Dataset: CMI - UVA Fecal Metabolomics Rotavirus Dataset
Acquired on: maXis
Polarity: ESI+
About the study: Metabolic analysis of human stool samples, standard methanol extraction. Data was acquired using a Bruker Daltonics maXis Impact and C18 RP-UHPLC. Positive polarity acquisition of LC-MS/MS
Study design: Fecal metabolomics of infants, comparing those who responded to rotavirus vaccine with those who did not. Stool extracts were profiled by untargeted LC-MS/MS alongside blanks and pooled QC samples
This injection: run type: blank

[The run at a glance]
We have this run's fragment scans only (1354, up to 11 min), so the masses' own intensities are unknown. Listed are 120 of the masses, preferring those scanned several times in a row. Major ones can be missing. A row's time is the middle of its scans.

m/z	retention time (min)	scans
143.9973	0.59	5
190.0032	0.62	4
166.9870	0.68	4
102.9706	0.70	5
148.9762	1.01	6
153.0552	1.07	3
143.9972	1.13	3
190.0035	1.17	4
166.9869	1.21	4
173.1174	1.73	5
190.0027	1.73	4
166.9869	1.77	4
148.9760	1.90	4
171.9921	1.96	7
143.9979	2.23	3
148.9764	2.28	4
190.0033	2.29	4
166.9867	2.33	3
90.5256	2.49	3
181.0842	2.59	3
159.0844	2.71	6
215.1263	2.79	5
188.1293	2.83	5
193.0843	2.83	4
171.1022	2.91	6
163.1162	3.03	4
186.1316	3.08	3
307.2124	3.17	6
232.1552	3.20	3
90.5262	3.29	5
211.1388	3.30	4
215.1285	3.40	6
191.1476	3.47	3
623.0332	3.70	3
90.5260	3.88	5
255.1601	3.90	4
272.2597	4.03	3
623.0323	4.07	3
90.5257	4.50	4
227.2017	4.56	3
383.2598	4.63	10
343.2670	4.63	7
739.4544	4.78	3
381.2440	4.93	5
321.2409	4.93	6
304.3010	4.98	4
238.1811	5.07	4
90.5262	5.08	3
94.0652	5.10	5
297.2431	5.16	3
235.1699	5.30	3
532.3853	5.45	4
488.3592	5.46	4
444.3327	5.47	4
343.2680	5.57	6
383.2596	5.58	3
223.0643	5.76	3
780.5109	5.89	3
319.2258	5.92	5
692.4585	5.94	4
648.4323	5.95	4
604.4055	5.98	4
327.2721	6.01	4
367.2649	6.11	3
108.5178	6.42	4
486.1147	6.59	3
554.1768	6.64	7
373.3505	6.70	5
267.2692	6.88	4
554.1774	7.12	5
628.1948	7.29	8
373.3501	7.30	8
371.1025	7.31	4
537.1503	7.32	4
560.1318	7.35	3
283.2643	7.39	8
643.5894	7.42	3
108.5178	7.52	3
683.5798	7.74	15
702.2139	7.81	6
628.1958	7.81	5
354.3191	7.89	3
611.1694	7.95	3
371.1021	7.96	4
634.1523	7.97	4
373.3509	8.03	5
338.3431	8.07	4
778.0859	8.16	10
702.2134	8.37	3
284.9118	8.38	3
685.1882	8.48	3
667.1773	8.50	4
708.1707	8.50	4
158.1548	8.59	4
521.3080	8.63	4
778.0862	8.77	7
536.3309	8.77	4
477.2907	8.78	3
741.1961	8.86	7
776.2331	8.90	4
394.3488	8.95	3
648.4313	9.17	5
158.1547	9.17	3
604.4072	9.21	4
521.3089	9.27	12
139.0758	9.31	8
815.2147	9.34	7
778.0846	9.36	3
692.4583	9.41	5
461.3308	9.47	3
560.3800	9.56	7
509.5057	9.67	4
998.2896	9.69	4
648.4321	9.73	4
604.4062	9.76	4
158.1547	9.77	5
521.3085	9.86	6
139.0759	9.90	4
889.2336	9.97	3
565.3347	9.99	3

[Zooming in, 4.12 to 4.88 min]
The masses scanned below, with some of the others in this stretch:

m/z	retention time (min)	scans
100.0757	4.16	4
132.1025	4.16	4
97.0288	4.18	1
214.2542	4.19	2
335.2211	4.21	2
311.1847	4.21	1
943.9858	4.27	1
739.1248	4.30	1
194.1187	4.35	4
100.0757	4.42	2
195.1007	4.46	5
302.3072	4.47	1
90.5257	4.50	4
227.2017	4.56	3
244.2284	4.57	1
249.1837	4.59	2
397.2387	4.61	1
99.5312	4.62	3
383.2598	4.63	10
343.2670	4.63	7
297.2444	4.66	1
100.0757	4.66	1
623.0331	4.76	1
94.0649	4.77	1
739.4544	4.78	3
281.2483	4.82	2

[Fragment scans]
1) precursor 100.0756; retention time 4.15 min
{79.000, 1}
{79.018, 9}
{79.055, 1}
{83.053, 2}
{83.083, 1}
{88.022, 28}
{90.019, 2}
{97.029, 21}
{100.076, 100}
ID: No annotation.

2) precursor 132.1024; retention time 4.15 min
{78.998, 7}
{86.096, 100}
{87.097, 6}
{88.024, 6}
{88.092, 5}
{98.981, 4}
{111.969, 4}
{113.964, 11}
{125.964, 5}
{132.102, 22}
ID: [M+H]+ of C6H13NO2; a weak lead is Leucine, CC(C)CC(N)C(=O)O or something close to it. This scan alone may not settle the call.
Fragment ions:
  86.096 C5H12N+
  132.102 C6H14NO2+ (precursor)

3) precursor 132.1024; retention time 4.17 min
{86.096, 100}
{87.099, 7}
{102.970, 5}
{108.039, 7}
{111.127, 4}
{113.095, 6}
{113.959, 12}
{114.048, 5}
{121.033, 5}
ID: Ion C6H14NO2+, likely [M+H]+ of C6H13NO2; structure open. This scan alone may not settle the call.
Chance of each structure for C6H13NO2 [M+H]+:
  9% 2-(propylamino)propanoic acid, CCCNC(C)C(=O)O
  8% Leucine, CC(C)CC(N)C(=O)O
  83% other
Fragment ions:
  86.096 C5H12N+

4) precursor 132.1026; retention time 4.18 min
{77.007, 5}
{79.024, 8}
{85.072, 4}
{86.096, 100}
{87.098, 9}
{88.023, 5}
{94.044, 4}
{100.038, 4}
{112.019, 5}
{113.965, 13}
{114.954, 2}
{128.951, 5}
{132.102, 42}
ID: [M+H]+ of C6H13NO2; a weak lead is Leucine, CC(C)CC(N)C(=O)O or something close to it. This scan alone may not settle the call.
Fragment ions:
  86.096 C5H12N+
  132.102 C6H14NO2+ (precursor)

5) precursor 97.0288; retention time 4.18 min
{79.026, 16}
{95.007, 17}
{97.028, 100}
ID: Ion formula probably C5H5O2+. May be an in-source fragment.

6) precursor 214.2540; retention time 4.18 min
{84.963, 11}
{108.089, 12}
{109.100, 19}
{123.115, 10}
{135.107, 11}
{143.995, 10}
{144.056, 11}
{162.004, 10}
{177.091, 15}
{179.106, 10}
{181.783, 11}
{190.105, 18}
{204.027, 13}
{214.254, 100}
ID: Ion formula probably C14H32N+. Some main peaks are unassigned, so the spectrum may be mixed.

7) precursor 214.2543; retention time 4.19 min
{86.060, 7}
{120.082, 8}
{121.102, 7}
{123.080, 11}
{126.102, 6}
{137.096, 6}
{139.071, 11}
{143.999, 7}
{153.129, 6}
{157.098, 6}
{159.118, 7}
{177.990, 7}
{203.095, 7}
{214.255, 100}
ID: Unknown.

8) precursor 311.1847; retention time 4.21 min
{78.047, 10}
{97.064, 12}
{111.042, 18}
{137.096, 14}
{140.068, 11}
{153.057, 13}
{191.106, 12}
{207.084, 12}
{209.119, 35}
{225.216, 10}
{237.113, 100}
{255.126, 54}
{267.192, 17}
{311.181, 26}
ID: Ion formula probably C17H27O5+. This spectrum alone may not be enough to confirm it.

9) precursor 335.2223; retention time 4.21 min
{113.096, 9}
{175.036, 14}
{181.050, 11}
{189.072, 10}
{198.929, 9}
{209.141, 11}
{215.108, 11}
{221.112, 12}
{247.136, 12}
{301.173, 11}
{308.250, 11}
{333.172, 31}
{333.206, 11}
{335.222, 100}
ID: Ion formula probably C18H32NaO4+. This scan alone may not settle the call.

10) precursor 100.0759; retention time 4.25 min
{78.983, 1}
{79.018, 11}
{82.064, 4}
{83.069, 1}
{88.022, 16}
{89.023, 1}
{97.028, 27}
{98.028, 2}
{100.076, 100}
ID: No confident match or formula.

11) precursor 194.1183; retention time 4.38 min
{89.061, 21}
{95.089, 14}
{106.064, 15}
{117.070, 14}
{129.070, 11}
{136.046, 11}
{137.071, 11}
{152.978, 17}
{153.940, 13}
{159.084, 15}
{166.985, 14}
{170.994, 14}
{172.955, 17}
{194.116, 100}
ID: Small ions: 117.070 C9H9+.

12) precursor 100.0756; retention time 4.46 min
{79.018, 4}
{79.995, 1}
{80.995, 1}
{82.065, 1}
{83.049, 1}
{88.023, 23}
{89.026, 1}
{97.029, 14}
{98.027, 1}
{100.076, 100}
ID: Unknown.

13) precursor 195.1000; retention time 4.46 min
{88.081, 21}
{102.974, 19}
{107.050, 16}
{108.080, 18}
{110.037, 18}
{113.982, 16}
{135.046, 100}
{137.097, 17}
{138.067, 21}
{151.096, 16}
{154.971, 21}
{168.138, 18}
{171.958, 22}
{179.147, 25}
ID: Unknown.

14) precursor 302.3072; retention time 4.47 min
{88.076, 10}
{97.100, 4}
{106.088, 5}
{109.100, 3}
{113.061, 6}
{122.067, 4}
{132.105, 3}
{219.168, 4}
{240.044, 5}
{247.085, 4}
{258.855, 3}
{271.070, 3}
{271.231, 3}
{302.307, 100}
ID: Ion formula probably C18H40NO2+.

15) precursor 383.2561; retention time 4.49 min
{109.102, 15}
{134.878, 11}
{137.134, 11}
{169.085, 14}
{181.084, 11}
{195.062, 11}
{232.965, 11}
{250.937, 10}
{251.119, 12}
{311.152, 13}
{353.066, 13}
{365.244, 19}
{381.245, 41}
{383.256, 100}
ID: Neutral losses: H2O to 365.244. Small ions: 109.102 C8H13+.

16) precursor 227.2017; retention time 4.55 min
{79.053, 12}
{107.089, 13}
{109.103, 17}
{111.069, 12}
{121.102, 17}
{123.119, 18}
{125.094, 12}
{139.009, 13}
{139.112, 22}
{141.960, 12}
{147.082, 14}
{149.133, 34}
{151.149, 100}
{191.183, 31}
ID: Ion formula C14H27O2+; adduct and structure open.

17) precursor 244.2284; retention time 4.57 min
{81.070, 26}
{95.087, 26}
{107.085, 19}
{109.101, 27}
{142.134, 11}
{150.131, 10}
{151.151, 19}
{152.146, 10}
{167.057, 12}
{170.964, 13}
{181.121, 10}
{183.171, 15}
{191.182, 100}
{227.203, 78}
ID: Ion formula C14H30NO2+; adduct and structure open.

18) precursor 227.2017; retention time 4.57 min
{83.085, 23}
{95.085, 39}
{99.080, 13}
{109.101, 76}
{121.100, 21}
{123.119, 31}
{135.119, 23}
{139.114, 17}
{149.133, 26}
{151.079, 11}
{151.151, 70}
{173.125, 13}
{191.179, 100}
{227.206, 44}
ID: Ion formula C14H27O2+; adduct and structure open.
Fragment ions:
  83.085 C6H11+
  95.085 C7H11+
  99.080 C6H11O+
  109.101 C8H13+
  149.133 C11H17+
  191.179 C14H23+

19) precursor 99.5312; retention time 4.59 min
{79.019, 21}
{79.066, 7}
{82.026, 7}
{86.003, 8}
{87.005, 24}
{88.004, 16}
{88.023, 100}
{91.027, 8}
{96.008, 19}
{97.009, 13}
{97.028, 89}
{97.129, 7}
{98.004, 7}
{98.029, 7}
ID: Not annotated.

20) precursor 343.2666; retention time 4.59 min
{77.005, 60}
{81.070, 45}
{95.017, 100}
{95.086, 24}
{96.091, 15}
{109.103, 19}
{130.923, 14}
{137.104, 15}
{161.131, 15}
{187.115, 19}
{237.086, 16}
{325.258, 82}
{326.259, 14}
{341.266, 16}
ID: Tentative formulas, best first: C20H39O2S+, score 0.10. Small ions: 95.086 C7H11+, 81.070 C6H9+.

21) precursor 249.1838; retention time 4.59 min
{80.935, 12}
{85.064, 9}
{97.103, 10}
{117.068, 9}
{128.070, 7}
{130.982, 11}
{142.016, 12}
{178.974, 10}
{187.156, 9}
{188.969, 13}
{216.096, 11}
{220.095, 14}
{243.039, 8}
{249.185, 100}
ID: Ion formula C14H26NaO2+; adduct and structure open. Another ion of the same compound would help confirm this.

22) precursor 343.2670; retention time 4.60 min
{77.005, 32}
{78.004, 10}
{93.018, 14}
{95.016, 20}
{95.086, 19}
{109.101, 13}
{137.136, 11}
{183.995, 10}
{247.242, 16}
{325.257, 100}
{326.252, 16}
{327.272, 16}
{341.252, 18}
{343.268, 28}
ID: Neutral losses: H2O to 325.257. Small ions: 109.101 C8H13+, 95.086 C7H11+.

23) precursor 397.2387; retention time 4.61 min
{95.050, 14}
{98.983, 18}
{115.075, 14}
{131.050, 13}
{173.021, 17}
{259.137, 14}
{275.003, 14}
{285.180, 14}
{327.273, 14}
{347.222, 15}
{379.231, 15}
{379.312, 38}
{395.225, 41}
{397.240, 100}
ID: Small ions: 95.050 C6H7O+.

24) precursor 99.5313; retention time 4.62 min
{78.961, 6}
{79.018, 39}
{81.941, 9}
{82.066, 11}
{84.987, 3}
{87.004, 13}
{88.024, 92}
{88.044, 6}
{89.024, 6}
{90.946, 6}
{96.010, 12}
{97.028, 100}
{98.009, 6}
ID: No confident match or formula.

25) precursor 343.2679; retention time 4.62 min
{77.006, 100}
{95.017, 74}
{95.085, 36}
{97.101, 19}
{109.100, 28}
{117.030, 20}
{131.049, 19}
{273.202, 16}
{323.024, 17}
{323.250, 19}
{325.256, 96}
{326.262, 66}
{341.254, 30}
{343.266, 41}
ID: Ion formula probably C20H39O2S+.

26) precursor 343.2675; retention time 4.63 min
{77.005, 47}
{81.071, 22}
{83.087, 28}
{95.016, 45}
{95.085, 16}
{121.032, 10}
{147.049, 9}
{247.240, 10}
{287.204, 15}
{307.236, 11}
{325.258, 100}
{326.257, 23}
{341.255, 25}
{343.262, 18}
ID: Ion formula probably C20H39O2S+.
Fragment ions:
  83.087 C6H11+
  95.016 C2H7O2S+
  95.085 C7H11+
  121.032 C4H9O2S+
  287.204 C16H31O2S+
  325.258 C20H37OS+

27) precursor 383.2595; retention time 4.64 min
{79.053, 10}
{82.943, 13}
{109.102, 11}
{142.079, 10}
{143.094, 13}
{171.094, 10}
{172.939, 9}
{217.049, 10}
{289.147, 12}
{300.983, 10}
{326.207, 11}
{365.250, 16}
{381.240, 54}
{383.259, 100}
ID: Ion formula probably C25H35O3+.

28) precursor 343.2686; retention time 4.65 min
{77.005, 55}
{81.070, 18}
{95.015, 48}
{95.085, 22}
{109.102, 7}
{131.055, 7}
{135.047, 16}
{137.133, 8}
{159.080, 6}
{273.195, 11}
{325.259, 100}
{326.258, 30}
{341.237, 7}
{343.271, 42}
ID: Neutral losses: H2O to 325.259. Small ions: 137.133 C10H17+, 95.085 C7H11+, 81.070 C6H9+.

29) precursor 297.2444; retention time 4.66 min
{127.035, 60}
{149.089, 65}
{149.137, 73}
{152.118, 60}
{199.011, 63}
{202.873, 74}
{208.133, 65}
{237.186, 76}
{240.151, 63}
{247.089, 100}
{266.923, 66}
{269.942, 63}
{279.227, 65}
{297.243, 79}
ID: Ion formula probably C18H33O3+. This scan alone may not settle the call. Some main peaks are unassigned, so the spectrum may be mixed.

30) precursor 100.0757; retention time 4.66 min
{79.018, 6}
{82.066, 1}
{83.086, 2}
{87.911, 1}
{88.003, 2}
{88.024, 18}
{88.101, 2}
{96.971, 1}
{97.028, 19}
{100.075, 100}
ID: Ion formula probably C5H10NO+. May be an in-source fragment.

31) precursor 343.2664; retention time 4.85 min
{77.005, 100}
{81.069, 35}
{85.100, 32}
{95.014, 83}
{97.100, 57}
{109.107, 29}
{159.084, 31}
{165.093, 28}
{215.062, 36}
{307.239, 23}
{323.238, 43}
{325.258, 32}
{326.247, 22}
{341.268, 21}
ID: Small ions: 95.014 C5H3O2+.

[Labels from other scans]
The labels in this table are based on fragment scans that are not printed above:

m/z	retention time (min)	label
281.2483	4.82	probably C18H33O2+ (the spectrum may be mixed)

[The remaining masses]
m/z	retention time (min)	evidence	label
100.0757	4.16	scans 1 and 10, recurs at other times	no label (perhaps background, or a peak's tail)
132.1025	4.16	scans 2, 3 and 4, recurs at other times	tentatively Leucine or an isomer, C6H13NO2 [M+H]+ (perhaps background, or a peak's tail)
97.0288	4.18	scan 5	tentatively C5H5O2+
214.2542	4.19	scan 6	tentatively C14H32N+ (the spectrum may be mixed)
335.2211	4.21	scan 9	tentatively C18H32NaO4+
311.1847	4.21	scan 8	tentatively C17H27O5+
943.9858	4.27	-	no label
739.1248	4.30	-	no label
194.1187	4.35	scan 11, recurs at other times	no label (perhaps background, or a peak's tail)
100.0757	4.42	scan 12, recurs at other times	no label (perhaps background, or a peak's tail)
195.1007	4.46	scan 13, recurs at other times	no label (perhaps background, or a peak's tail)
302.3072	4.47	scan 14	tentatively C18H40NO2+
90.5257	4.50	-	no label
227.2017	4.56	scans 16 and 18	probably C14H27O2+
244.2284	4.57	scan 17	probably C14H30NO2+
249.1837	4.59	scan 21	probably C14H26NaO2+
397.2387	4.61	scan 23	no label
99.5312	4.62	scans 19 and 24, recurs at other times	no label (perhaps background, or a peak's tail)
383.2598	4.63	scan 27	tentatively C25H35O3+
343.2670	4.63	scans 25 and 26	tentatively C20H39O2S+
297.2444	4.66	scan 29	tentatively C18H33O3+ (the spectrum may be mixed)
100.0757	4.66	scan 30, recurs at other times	tentatively C5H10NO+ (perhaps background, or a peak's tail)
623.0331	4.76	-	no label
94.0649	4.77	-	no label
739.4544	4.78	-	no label